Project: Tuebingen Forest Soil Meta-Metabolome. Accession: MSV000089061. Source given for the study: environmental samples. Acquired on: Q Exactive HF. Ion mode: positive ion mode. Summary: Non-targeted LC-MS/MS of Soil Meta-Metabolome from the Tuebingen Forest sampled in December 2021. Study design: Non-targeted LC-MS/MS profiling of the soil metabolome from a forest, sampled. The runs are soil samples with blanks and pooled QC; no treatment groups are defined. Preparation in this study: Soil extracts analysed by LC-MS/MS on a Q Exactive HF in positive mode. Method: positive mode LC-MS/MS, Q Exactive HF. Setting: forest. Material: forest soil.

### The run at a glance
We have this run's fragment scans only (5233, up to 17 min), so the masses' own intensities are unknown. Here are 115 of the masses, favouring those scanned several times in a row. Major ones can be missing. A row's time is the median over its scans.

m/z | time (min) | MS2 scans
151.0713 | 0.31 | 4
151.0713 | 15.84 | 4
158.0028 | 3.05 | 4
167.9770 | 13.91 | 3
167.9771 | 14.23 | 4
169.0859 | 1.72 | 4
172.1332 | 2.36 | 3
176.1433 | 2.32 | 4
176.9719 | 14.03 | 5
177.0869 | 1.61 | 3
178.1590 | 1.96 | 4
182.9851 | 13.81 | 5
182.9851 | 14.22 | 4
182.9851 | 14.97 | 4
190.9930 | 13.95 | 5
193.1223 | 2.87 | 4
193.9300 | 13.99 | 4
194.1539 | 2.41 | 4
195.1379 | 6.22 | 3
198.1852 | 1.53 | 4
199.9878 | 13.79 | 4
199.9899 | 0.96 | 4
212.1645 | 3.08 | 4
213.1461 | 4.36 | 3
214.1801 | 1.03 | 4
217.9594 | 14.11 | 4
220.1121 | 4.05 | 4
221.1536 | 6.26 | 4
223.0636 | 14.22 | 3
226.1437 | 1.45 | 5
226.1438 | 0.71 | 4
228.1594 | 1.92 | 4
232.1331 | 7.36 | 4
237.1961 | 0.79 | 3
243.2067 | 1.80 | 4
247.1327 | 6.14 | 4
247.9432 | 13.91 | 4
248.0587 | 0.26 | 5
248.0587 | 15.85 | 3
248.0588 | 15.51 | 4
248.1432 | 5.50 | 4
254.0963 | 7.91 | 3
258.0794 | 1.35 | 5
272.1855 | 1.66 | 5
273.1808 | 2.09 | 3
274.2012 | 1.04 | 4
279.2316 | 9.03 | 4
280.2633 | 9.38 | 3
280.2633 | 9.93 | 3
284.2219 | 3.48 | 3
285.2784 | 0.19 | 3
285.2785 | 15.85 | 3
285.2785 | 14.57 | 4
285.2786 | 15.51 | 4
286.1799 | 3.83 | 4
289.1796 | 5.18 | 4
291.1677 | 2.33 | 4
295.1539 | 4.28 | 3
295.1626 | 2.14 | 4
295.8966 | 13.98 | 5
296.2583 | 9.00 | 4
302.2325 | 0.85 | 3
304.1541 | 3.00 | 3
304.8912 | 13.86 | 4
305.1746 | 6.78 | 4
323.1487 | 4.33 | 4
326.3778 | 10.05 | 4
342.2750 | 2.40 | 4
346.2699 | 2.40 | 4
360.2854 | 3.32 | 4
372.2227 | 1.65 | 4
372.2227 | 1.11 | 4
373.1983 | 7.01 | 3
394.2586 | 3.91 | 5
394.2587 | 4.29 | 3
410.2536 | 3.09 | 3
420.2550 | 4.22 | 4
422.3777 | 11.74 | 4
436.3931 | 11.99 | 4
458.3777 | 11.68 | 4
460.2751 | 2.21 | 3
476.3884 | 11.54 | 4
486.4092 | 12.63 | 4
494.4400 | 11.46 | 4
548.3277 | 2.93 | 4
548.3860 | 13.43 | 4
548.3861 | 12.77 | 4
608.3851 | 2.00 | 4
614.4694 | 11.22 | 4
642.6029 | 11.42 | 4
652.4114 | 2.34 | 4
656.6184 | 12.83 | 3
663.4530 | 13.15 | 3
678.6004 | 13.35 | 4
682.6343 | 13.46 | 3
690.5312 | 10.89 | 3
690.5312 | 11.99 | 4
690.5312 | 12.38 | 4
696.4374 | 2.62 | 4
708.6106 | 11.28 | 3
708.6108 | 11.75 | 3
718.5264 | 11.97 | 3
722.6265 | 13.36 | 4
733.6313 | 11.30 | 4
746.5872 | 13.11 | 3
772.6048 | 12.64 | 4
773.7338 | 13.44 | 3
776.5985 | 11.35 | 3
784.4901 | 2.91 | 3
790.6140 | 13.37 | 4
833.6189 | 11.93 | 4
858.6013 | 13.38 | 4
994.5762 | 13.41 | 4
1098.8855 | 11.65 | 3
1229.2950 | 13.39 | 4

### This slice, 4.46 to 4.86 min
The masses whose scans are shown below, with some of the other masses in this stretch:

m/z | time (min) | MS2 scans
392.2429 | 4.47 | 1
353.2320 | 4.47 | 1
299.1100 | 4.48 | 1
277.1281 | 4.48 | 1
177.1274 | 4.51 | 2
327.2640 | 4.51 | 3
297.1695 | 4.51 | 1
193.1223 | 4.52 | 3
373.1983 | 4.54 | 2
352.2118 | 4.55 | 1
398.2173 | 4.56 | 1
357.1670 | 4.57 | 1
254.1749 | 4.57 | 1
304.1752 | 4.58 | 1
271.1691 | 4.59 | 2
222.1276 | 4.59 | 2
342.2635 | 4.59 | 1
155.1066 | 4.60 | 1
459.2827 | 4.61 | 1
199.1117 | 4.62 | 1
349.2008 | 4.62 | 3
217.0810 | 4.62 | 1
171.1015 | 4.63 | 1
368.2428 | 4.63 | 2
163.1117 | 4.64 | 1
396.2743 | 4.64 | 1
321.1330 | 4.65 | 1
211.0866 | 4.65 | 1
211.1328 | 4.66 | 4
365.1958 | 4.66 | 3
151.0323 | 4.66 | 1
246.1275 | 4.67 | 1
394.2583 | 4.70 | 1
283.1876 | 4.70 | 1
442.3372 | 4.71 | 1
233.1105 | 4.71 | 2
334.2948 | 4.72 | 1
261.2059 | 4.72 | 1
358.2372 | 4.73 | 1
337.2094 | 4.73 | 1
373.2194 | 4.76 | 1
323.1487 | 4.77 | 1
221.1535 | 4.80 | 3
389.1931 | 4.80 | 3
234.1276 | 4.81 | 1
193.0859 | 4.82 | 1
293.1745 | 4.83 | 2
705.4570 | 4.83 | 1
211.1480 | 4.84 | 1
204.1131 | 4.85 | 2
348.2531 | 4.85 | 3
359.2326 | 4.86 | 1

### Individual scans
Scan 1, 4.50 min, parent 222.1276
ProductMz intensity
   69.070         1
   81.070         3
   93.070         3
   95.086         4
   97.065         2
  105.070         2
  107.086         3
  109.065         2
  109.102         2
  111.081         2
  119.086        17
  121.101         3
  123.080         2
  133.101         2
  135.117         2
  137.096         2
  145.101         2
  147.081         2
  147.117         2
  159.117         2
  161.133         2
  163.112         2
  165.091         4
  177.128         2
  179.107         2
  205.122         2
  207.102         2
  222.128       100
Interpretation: Tentative composition C16H16N+.
Assigned peaks:
69.070 C5H9+ loss of C11H7N
81.070 C6H9+ loss of C10H7N
93.070 C7H9+ loss of C9H7N
95.086 C7H11+ loss of C9H5N
105.070 C8H9+ loss of C8H7N
107.086 C8H11+ loss of C8H5N
119.086 C9H11+ loss of C7H5N
222.128 precursor

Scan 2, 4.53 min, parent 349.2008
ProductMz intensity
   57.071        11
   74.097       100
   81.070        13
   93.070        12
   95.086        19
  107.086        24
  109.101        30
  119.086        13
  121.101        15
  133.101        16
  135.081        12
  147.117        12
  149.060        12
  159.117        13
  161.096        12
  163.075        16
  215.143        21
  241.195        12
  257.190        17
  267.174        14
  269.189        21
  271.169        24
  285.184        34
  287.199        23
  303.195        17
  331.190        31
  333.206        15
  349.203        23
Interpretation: C20H29O5+; most likely C20H28O5 as [M+H]+. No structure assigned.
Assigned peaks:
57.071 C4H9+
81.070 C6H9+
93.070 C7H9+
95.086 C7H11+
107.086 C8H11+
109.101 C8H13+
119.086 C9H11+
135.081 C9H11O+
149.060 C9H9O2+
161.096 C11H13O+ loss of C9H16O4
163.075 C10H11O2+ loss of C10H18O3
215.143 C15H19O+ loss of C5H10O4
241.195 C18H25+ loss of C2H4O5
257.190 C18H25O+ loss of C2H4O4
267.174 C19H23O+
271.169 C18H23O2+ loss of C2H6O3
331.190 C20H27O4+ loss of H2O
349.203 precursor

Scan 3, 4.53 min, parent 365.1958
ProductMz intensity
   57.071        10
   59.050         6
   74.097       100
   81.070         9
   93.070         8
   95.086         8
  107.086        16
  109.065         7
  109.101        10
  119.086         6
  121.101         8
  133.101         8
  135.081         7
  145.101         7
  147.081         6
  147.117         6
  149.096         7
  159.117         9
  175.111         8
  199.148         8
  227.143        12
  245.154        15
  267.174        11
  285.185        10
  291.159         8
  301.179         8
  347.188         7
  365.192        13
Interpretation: C20H29O6+; most likely C20H28O6 as [M+H]+. No structure assigned. Much of the strong signal is not assigned to this ion.

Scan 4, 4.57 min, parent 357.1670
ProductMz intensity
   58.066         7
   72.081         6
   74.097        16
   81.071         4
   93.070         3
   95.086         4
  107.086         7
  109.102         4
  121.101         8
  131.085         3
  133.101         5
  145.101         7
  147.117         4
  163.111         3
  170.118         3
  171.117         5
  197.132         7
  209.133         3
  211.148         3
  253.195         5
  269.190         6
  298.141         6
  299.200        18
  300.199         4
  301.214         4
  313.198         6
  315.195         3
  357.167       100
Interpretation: Tentative composition C19H26NaO5+.
Assigned peaks:
81.071 C6H9+
93.070 C7H9+
95.086 C7H11+
107.086 C8H11+
109.102 C8H13+
163.111 C11H15O+ loss of C8H11NaO4
171.117 C13H15+ loss of C6H11NaO5
197.132 C15H17+ loss of C4H9NaO5
209.133 C16H17+
211.148 C16H19+ loss of C3H7NaO5
357.167 precursor

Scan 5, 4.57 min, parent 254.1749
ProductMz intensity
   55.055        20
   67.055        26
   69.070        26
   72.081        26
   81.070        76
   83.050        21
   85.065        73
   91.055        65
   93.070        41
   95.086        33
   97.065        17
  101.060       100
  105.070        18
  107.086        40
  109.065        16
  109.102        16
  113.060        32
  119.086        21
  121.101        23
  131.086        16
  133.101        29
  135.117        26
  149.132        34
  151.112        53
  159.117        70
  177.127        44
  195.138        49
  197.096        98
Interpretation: Tentative composition C14H24NO3+.
Assigned peaks:
55.055 C4H7+ loss of C10H17NO3
67.055 C5H7+ loss of C9H17NO3
69.070 C5H9+ loss of C9H15NO3
81.070 C6H9+ loss of C8H15NO3
83.050 C5H7O+ loss of C9H17NO2
85.065 C5H9O+ loss of C9H15NO2
91.055 C7H7+ loss of C7H17NO3
93.070 C7H9+ loss of C7H15NO3
95.086 C7H11+ loss of C7H13NO3
97.065 C6H9O+ loss of C8H15NO2
101.060 C5H9O2+ loss of C9H15NO
105.070 C8H9+ loss of C6H15NO3
107.086 C8H11+ loss of C6H13NO3
109.065 C7H9O+ loss of C7H15NO2
109.102 C8H13+ loss of C6H11NO3
113.060 C6H9O2+ loss of C8H15NO
119.086 C9H11+ loss of C5H13NO3
135.117 C10H15+ loss of C4H9NO3
149.132 C11H17+ loss of C3H7NO3
151.112 C10H15O+ loss of C4H9NO2
177.127 C12H17O+ loss of C2H7NO2
195.138 C12H19O2+ loss of C2H5NO

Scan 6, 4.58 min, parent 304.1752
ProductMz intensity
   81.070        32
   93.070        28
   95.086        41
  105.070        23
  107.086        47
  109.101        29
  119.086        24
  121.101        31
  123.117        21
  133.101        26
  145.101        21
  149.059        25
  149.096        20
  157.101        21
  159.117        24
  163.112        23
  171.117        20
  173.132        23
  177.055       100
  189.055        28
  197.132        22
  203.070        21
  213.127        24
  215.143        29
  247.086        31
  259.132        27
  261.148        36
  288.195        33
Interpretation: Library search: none. No confident formula. Fragments with one fitting formula: 123.117 C9H15+, 119.086 C9H11+, 109.101 C8H13+, 107.086 C8H11+, 95.086 C7H11+, 93.070 C7H9+, 81.070 C6H9+.

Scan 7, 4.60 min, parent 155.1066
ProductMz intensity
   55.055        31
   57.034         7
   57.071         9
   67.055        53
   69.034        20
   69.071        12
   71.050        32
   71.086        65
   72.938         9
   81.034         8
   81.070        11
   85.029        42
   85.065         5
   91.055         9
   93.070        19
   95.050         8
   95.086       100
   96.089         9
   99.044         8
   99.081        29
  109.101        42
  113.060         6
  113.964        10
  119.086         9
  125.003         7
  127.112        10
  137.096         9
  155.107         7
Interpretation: The ion is C9H15O2+.
Possible structures (probability):
5-pentyl-3H-furan-2-one, CCCCCC1=CCC(=O)O1 as [M+H]+ (0.10)
4-oxononanoic acid, CCCCCC(=O)CCC(=O)O as [M+H-H2O]+ (0.06)
something else (0.84)
Assigned peaks:
55.055 C4H7+ loss of C5H8O2
57.034 C3H5O+ loss of C6H10O
57.071 C4H9+ loss of C5H6O2
67.055 C5H7+ loss of C4H8O2
69.034 C4H5O+ loss of C5H10O
69.071 C5H9+ loss of C4H6O2
71.050 C4H7O+ loss of C5H8O
71.086 C5H11+ loss of C4H4O2
81.034 C5H5O+ loss of C4H10O
81.070 C6H9+ loss of C3H6O2
85.029 C4H5O2+ loss of C5H10
85.065 C5H9O+ loss of C4H6O
91.055 C7H7+
93.070 C7H9+ loss of C2H6O2
95.050 C6H7O+ loss of C3H8O
95.086 C7H11+ loss of C2H4O2
99.044 C5H7O2+ loss of C4H8
99.081 C6H11O+ loss of C3H4O
109.101 C8H13+ loss of CH2O2
113.060 C6H9O2+ loss of C3H6
119.086 C9H11+ loss of 2 H2O
127.112 C8H15O+ loss of CO
137.096 C9H13O+ loss of H2O
155.107 precursor

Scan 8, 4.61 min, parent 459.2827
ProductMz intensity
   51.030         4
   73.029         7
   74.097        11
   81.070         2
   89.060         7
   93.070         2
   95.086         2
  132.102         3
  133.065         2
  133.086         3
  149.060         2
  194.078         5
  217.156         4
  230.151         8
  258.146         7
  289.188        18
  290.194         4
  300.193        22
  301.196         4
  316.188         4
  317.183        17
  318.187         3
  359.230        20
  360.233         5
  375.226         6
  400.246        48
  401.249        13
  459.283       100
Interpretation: C24H40N2NaO5+; most likely C24H40N2O5 as [M+Na]+. No structure assigned.
Assigned peaks:
73.029 C3H5O2+
74.097 C4H12N+
95.086 C7H11+
132.102 C6H14NO2+
133.065 C9H9O+
149.060 C9H9O2+
194.078 C8H13NNaO3+
217.156 C13H22NaO+
230.151 C13H21NNaO+
258.146 C14H21NNaO2+
289.188 C15H26N2NaO2+ loss of C9H14O3
300.193 C17H27NNaO2+ loss of C7H13NO3
316.188 C17H27NNaO3+ loss of C7H13NO2
317.183 C16H26N2NaO3+ loss of C8H14O2
359.230 C19H32N2NaO3+ loss of C5H8O2
375.226 C19H32N2NaO4+ loss of C5H8O
400.246 C22H35NNaO4+ loss of C2H5NO
459.283 precursor

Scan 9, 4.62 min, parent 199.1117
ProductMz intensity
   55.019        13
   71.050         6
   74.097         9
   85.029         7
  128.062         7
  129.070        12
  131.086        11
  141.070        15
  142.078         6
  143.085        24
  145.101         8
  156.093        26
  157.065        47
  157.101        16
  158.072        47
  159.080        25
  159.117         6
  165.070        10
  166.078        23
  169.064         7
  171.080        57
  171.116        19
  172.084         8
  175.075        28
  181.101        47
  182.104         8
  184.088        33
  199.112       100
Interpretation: The ion is C14H15O+.
Assigned peaks:
55.019 C3H3O+ loss of C11H12
71.050 C4H7O+ loss of C10H8
128.062 C10H8+•
129.070 C10H9+ loss of C4H6O
141.070 C11H9+ loss of C3H6O
142.078 C11H10+•
143.085 C11H11+ loss of C3H4O
156.093 C12H12+•
157.065 C11H9O+ loss of C3H6
157.101 C12H13+ loss of C2H2O
158.072 C11H10O+•
159.080 C11H11O+ loss of C3H4
165.070 C13H9+
166.078 C13H10+•
169.064 C12H9O+ loss of C2H6
171.080 C12H11O+ loss of C2H4
171.116 C13H15+ loss of CO
181.101 C14H13+ loss of H2O
184.088 C13H12O+•
199.112 precursor

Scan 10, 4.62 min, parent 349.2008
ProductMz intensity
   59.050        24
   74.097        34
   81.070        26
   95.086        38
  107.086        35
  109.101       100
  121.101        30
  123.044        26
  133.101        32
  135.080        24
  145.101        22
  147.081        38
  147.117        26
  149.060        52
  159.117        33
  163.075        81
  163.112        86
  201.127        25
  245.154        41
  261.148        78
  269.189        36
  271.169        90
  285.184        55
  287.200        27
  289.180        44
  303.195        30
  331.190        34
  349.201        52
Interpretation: C20H29O5+; most likely C20H28O5 as [M+H]+. No structure assigned.
Assigned peaks:
59.050 C3H7O+
81.070 C6H9+
95.086 C7H11+
107.086 C8H11+
109.101 C8H13+
123.044 C7H7O2+
135.080 C9H11O+
147.081 C10H11O+
149.060 C9H9O2+
163.075 C10H11O2+ loss of C10H18O3
163.112 C11H15O+ loss of C9H14O4
201.127 C14H17O+ loss of C6H12O4
245.154 C16H21O2+ loss of C4H8O3
261.148 C16H21O3+ loss of C4H8O2
269.189 C19H25O+ loss of CH4O4
271.169 C18H23O2+ loss of C2H6O3
285.184 C19H25O2+ loss of CH2O2 + H2O
289.180 C18H25O3+ loss of C2H4O2
331.190 C20H27O4+ loss of H2O
349.201 precursor

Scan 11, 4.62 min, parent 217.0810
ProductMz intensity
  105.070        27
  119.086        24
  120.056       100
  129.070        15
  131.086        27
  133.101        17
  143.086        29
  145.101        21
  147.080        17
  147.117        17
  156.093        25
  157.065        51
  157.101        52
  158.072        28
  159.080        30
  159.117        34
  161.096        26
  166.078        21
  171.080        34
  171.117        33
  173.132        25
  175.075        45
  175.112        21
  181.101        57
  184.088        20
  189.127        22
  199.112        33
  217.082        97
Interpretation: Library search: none. No confident formula. Fragments with one fitting formula: 157.101 C12H13+, 143.086 C11H11+, 129.070 C10H9+, 120.056 C6H6N3+, 105.070 C8H9+.

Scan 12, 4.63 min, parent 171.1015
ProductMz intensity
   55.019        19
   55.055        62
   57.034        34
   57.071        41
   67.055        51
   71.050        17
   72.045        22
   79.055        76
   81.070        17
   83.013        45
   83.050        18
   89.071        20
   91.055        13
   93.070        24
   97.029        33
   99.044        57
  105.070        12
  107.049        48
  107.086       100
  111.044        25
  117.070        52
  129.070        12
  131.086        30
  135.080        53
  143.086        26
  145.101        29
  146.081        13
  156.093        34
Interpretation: C9H15O3+; most likely C9H14O3 as [M+H]+. No structure assigned.
Assigned peaks:
55.019 C3H3O+ loss of C6H12O2
55.055 C4H7+ loss of C5H8O3
57.034 C3H5O+ loss of C6H10O2
57.071 C4H9+ loss of C5H6O3
67.055 C5H7+ loss of C4H8O3
71.050 C4H7O+ loss of C5H8O2
79.055 C6H7+ loss of C3H8O3
81.070 C6H9+ loss of C3H6O3
83.013 C4H3O2+ loss of C5H12O
83.050 C5H7O+ loss of C4H8O2
91.055 C7H7+
93.070 C7H9+ loss of C2H6O3
97.029 C5H5O2+ loss of C4H10O
99.044 C5H7O2+ loss of C4H8O
105.070 C8H9+
107.049 C7H7O+
107.086 C8H11+ loss of CH2O2 + H2O
111.044 C6H7O2+ loss of C3H8O
117.070 C9H9+ loss of 3 H2O
135.080 C9H11O+ loss of 2 H2O

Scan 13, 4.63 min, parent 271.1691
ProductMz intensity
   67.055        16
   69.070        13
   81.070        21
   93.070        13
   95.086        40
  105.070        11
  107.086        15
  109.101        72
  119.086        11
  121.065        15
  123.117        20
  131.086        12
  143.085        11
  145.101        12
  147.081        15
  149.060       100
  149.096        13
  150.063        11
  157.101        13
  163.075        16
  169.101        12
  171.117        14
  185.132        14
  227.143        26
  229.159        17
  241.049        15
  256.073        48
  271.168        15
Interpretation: The ion is C18H23O2+.
Assigned peaks:
67.055 C5H7+
69.070 C5H9+
81.070 C6H9+ loss of C12H14O2
93.070 C7H9+ loss of C11H14O2
95.086 C7H11+ loss of C11H12O2
105.070 C8H9+ loss of C10H14O2
107.086 C8H11+ loss of C10H12O2
109.101 C8H13+ loss of C10H10O2
119.086 C9H11+ loss of C9H12O2
121.065 C8H9O+ loss of C10H14O
123.117 C9H15+ loss of C9H8O2
143.085 C11H11+ loss of C7H12O2
147.081 C10H11O+ loss of C8H12O
149.060 C9H9O2+ loss of C9H14
149.096 C10H13O+ loss of C8H10O
157.101 C12H13+ loss of C6H10O2
163.075 C10H11O2+ loss of C8H12
169.101 C13H13+ loss of C5H10O2
171.117 C13H15+ loss of C5H8O2
185.132 C14H17+ loss of C4H6O2
227.143 C16H19O+ loss of C2H4O
229.159 C16H21O+ loss of C2H2O
271.168 precursor

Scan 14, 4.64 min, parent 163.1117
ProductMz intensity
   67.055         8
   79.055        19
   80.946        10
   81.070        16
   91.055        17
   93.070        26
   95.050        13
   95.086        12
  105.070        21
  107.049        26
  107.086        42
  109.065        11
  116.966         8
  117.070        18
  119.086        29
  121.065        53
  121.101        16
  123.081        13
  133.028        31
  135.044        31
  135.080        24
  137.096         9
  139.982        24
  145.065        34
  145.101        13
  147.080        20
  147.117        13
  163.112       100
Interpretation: The ion is C11H15O+.
Assigned peaks:
67.055 C5H7+ loss of C6H8O
79.055 C6H7+ loss of C5H8O
81.070 C6H9+ loss of C5H6O
91.055 C7H7+ loss of C4H8O
93.070 C7H9+ loss of C4H6O
95.050 C6H7O+ loss of C5H8
95.086 C7H11+ loss of C4H4O
105.070 C8H9+ loss of C3H6O
107.049 C7H7O+ loss of C4H8
107.086 C8H11+ loss of C3H4O
109.065 C7H9O+ loss of C4H6
117.070 C9H9+ loss of C2H6O
119.086 C9H11+ loss of C2H4O
121.065 C8H9O+ loss of C3H6
123.081 C8H11O+ loss of C3H4
135.080 C9H11O+ loss of C2H4
137.096 C9H13O+ loss of C2H2
147.080 C10H11O+ loss of CH4
163.112 precursor

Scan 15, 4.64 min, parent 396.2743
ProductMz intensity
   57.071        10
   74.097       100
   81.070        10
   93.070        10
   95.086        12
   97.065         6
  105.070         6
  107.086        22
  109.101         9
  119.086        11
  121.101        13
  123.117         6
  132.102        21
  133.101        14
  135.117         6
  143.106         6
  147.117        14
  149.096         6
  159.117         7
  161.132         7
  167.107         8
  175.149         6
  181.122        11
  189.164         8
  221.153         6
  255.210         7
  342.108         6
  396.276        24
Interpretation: The ion is C22H38NO5+.
Assigned peaks:
57.071 C4H9+
81.070 C6H9+
93.070 C7H9+
95.086 C7H11+
97.065 C6H9O+
105.070 C8H9+
107.086 C8H11+
109.101 C8H13+
119.086 C9H11+
123.117 C9H15+
135.117 C10H15+
143.106 C8H15O2+
149.096 C10H13O+
161.132 C12H17+
167.107 C10H15O2+
175.149 C13H19+
181.122 C11H17O2+
189.164 C14H21+
221.153 C14H21O2+ loss of C8H17NO3
396.276 precursor

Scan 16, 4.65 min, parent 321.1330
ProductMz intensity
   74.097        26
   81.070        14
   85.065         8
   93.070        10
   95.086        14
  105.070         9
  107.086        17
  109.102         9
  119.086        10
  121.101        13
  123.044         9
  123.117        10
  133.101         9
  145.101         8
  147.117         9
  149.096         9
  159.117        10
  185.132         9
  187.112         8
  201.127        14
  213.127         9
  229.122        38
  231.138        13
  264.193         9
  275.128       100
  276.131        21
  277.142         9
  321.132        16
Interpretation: C17H21O6+; most likely C17H20O6 as [M+H]+. No structure assigned.
Possible structures for C17H20O6 [M+H]+ (probability):
CC1(C)CC2(O)C(=O)OC3OC45CCCC46C(CC1C326)OC5=O (0.05)
Oidiolactone A, COC1OC(=O)C=C2C3(C)CCCC4(C)C(=O)OC(C43)C3OC213 (0.03)
Oidiolactone I, COC(=O)C=C1C2(C)CCCC3(C)C(=O)OC(C32)C2OC12C=O (0.03)
something else (0.89)
Assigned peaks:
81.070 C6H9+
85.065 C5H9O+
93.070 C7H9+
95.086 C7H11+
105.070 C8H9+
107.086 C8H11+
109.102 C8H13+
119.086 C9H11+
123.044 C7H7O2+ loss of C10H14O4
123.117 C9H15+ loss of C8H6O6
149.096 C10H13O+ loss of C7H8O5
185.132 C14H17+ loss of C3H4O6
187.112 C13H15O+ loss of C4H6O5
201.127 C14H17O+ loss of C3H4O5
213.127 C15H17O+ loss of C2H4O5
229.122 C15H17O2+ loss of C2H4O4
231.138 C15H19O2+ loss of C2H2O4
275.128 C16H19O4+ loss of CH2O2
321.132 precursor

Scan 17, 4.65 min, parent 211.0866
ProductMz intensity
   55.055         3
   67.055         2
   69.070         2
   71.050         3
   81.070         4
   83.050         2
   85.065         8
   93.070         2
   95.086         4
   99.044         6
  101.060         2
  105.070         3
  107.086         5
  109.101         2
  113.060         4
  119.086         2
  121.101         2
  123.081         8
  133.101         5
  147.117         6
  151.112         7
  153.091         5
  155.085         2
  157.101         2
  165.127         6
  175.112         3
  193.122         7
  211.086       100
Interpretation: Tentative composition C13H11N2O+.

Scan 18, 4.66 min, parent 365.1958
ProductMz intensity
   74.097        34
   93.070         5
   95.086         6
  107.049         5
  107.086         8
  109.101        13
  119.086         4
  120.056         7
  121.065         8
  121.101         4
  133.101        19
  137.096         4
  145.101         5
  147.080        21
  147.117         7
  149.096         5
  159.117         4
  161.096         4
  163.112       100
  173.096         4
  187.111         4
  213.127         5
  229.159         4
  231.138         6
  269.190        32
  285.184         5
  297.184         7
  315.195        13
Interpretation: C20H29O6+; most likely C20H28O6 as [M+H]+. No structure assigned.
Assigned peaks:
93.070 C7H9+
95.086 C7H11+
107.049 C7H7O+
107.086 C8H11+
109.101 C8H13+
119.086 C9H11+
121.065 C8H9O+
137.096 C9H13O+
147.080 C10H11O+
149.096 C10H13O+
163.112 C11H15O+
213.127 C15H17O+ loss of C5H12O5
231.138 C15H19O2+ loss of C5H10O4
269.190 C19H25O+ loss of CH4O5

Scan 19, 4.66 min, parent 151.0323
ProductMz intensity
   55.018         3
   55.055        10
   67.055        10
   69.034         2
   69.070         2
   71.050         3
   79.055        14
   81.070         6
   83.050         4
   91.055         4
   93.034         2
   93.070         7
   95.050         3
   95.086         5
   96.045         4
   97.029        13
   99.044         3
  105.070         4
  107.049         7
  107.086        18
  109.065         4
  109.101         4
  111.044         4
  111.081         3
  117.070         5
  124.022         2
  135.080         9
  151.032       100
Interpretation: The ion is C7H7N2S+. May be an in-source fragment.

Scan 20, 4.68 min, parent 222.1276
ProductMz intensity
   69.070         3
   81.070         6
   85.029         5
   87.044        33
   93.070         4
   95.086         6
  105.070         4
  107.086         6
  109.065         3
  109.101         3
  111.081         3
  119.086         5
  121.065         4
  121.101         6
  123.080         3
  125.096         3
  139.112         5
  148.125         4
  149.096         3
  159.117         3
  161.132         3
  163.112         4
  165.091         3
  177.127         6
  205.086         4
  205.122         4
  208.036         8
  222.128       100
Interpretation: Tentative composition C16H16N+. This scan alone may not settle the call.

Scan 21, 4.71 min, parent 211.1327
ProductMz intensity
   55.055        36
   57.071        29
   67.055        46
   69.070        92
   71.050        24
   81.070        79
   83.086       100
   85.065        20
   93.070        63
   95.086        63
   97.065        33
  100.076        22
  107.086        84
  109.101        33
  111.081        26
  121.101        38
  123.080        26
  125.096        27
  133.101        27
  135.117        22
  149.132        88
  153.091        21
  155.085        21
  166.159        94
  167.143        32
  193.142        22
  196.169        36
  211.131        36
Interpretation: C12H19O3+; most likely C12H18O3 as [M+H]+. No structure assigned.
Assigned peaks:
55.055 C4H7+ loss of C8H12O3
57.071 C4H9+ loss of C8H10O3
67.055 C5H7+ loss of C7H12O3
69.070 C5H9+ loss of C7H10O3
71.050 C4H7O+ loss of C8H12O2
81.070 C6H9+ loss of C6H10O3
83.086 C6H11+ loss of C6H8O3
85.065 C5H9O+ loss of C7H10O2
93.070 C7H9+ loss of C5H10O3
95.086 C7H11+ loss of C5H8O3
97.065 C6H9O+ loss of C6H10O2
107.086 C8H11+ loss of C4H8O3
109.101 C8H13+ loss of C4H6O3
111.081 C7H11O+ loss of C5H8O2
123.080 C8H11O+ loss of C4H8O2
125.096 C8H13O+ loss of C4H6O2
135.117 C10H15+ loss of C2H4O3
149.132 C11H17+ loss of CH2O3
153.091 C9H13O2+ loss of C3H6O
167.143 C11H19O+ loss of CO2
211.131 precursor

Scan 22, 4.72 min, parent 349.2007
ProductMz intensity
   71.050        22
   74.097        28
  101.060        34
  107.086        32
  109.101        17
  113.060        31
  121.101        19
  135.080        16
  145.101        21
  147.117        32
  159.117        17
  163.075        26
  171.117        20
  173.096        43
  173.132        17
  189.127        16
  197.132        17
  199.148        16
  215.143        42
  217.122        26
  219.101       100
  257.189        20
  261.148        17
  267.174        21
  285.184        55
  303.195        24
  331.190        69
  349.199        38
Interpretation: C20H29O5+; most likely C20H28O5 as [M+H]+. No structure assigned.
Assigned peaks:
71.050 C4H7O+
101.060 C5H9O2+
107.086 C8H11+
109.101 C8H13+
113.060 C6H9O2+
135.080 C9H11O+
163.075 C10H11O2+ loss of C10H18O3
171.117 C13H15+ loss of C7H14O5
173.096 C12H13O+ loss of C8H16O4
173.132 C13H17+ loss of C7H12O5
189.127 C13H17O+ loss of C7H12O4
197.132 C15H17+ loss of C5H12O5
199.148 C15H19+ loss of C5H10O5
215.143 C15H19O+ loss of C5H10O4
217.122 C14H17O2+ loss of C6H12O3
219.101 C13H15O3+ loss of C7H14O2
261.148 C16H21O3+ loss of C4H8O2
267.174 C19H23O+
303.195 C19H27O3+ loss of CH2O2
331.190 C20H27O4+ loss of H2O
349.199 precursor

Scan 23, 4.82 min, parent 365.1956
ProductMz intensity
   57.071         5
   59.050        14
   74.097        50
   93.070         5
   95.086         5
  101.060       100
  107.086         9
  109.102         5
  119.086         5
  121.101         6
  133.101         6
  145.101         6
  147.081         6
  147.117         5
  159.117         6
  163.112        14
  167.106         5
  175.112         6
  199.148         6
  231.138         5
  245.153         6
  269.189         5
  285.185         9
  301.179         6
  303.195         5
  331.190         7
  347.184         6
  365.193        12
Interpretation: C20H29O6+; most likely C20H28O6 as [M+H]+. No structure assigned.
Assigned peaks:
57.071 C4H9+
59.050 C3H7O+
93.070 C7H9+
95.086 C7H11+
101.060 C5H9O2+
107.086 C8H11+
109.102 C8H13+
119.086 C9H11+
147.081 C10H11O+
163.112 C11H15O+
167.106 C10H15O2+ loss of C10H14O4
175.112 C12H15O+ loss of C8H14O5
199.148 C15H19+ loss of C5H10O6
231.138 C15H19O2+ loss of C5H10O4
245.153 C16H21O2+ loss of C4H8O4
285.185 C19H25O2+ loss of CH4O4
365.193 precursor

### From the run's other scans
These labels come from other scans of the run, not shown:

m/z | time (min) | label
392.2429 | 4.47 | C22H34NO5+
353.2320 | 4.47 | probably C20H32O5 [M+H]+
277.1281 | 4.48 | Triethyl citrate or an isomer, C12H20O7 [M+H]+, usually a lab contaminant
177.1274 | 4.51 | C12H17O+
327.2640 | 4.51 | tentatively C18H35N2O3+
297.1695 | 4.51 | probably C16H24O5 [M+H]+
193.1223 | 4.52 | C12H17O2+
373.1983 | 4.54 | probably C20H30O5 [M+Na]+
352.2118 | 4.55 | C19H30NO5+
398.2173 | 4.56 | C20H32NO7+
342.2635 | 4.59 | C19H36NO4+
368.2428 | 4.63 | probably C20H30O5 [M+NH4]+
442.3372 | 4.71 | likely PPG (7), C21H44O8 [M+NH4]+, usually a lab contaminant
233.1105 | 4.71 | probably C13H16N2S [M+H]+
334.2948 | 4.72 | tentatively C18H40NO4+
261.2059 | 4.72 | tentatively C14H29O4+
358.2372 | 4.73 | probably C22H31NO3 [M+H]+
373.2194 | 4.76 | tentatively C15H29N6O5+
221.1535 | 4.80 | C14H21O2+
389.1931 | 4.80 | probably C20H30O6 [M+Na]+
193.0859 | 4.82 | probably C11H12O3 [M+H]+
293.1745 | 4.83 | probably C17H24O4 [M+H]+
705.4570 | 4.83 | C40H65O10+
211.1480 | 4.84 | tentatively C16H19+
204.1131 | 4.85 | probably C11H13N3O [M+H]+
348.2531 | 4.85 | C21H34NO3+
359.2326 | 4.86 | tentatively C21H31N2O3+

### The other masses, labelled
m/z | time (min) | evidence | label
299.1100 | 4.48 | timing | probably [M+Na]+ of the molecule that gives 277.1281 (Triethyl citrate or an isomer), usually a lab contaminant
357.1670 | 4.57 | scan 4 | tentatively C19H26NaO5+
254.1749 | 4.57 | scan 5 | tentatively C14H24NO3+
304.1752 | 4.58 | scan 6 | not assigned
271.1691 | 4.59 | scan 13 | C18H23O2+
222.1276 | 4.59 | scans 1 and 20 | tentatively C16H16N+
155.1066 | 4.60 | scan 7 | C9H15O2+
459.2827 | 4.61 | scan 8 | probably C24H40N2O5 [M+Na]+
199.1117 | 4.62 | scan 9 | C14H15O+
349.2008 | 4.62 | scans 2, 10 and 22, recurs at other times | probably C20H28O5 [M+H]+ (perhaps background, or a peak's tail)
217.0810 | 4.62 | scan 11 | not assigned
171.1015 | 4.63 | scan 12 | probably C9H14O3 [M+H]+
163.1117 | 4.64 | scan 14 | C11H15O+
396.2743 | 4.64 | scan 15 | C22H38NO5+
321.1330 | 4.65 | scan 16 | probably C17H20O6 [M+H]+
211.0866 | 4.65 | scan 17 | tentatively C13H11N2O+
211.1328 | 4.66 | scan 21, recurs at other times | probably C12H18O3 [M+H]+ (perhaps background, or a peak's tail)
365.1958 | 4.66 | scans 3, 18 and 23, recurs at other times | probably C20H28O6 [M+H]+ (the spectrum may be mixed) (perhaps background, or a peak's tail)
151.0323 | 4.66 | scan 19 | probably C7H7N2S+
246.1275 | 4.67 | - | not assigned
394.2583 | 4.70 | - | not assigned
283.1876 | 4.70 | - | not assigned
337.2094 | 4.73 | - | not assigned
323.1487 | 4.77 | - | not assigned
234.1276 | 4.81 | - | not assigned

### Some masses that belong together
- At 4.48 min, 2 masses probably come from one molecule, Triethyl citrate or an isomer (C12H20O7), usually a lab contaminant: 277.1281 [M+H]+ and 299.1100 [M+Na]+.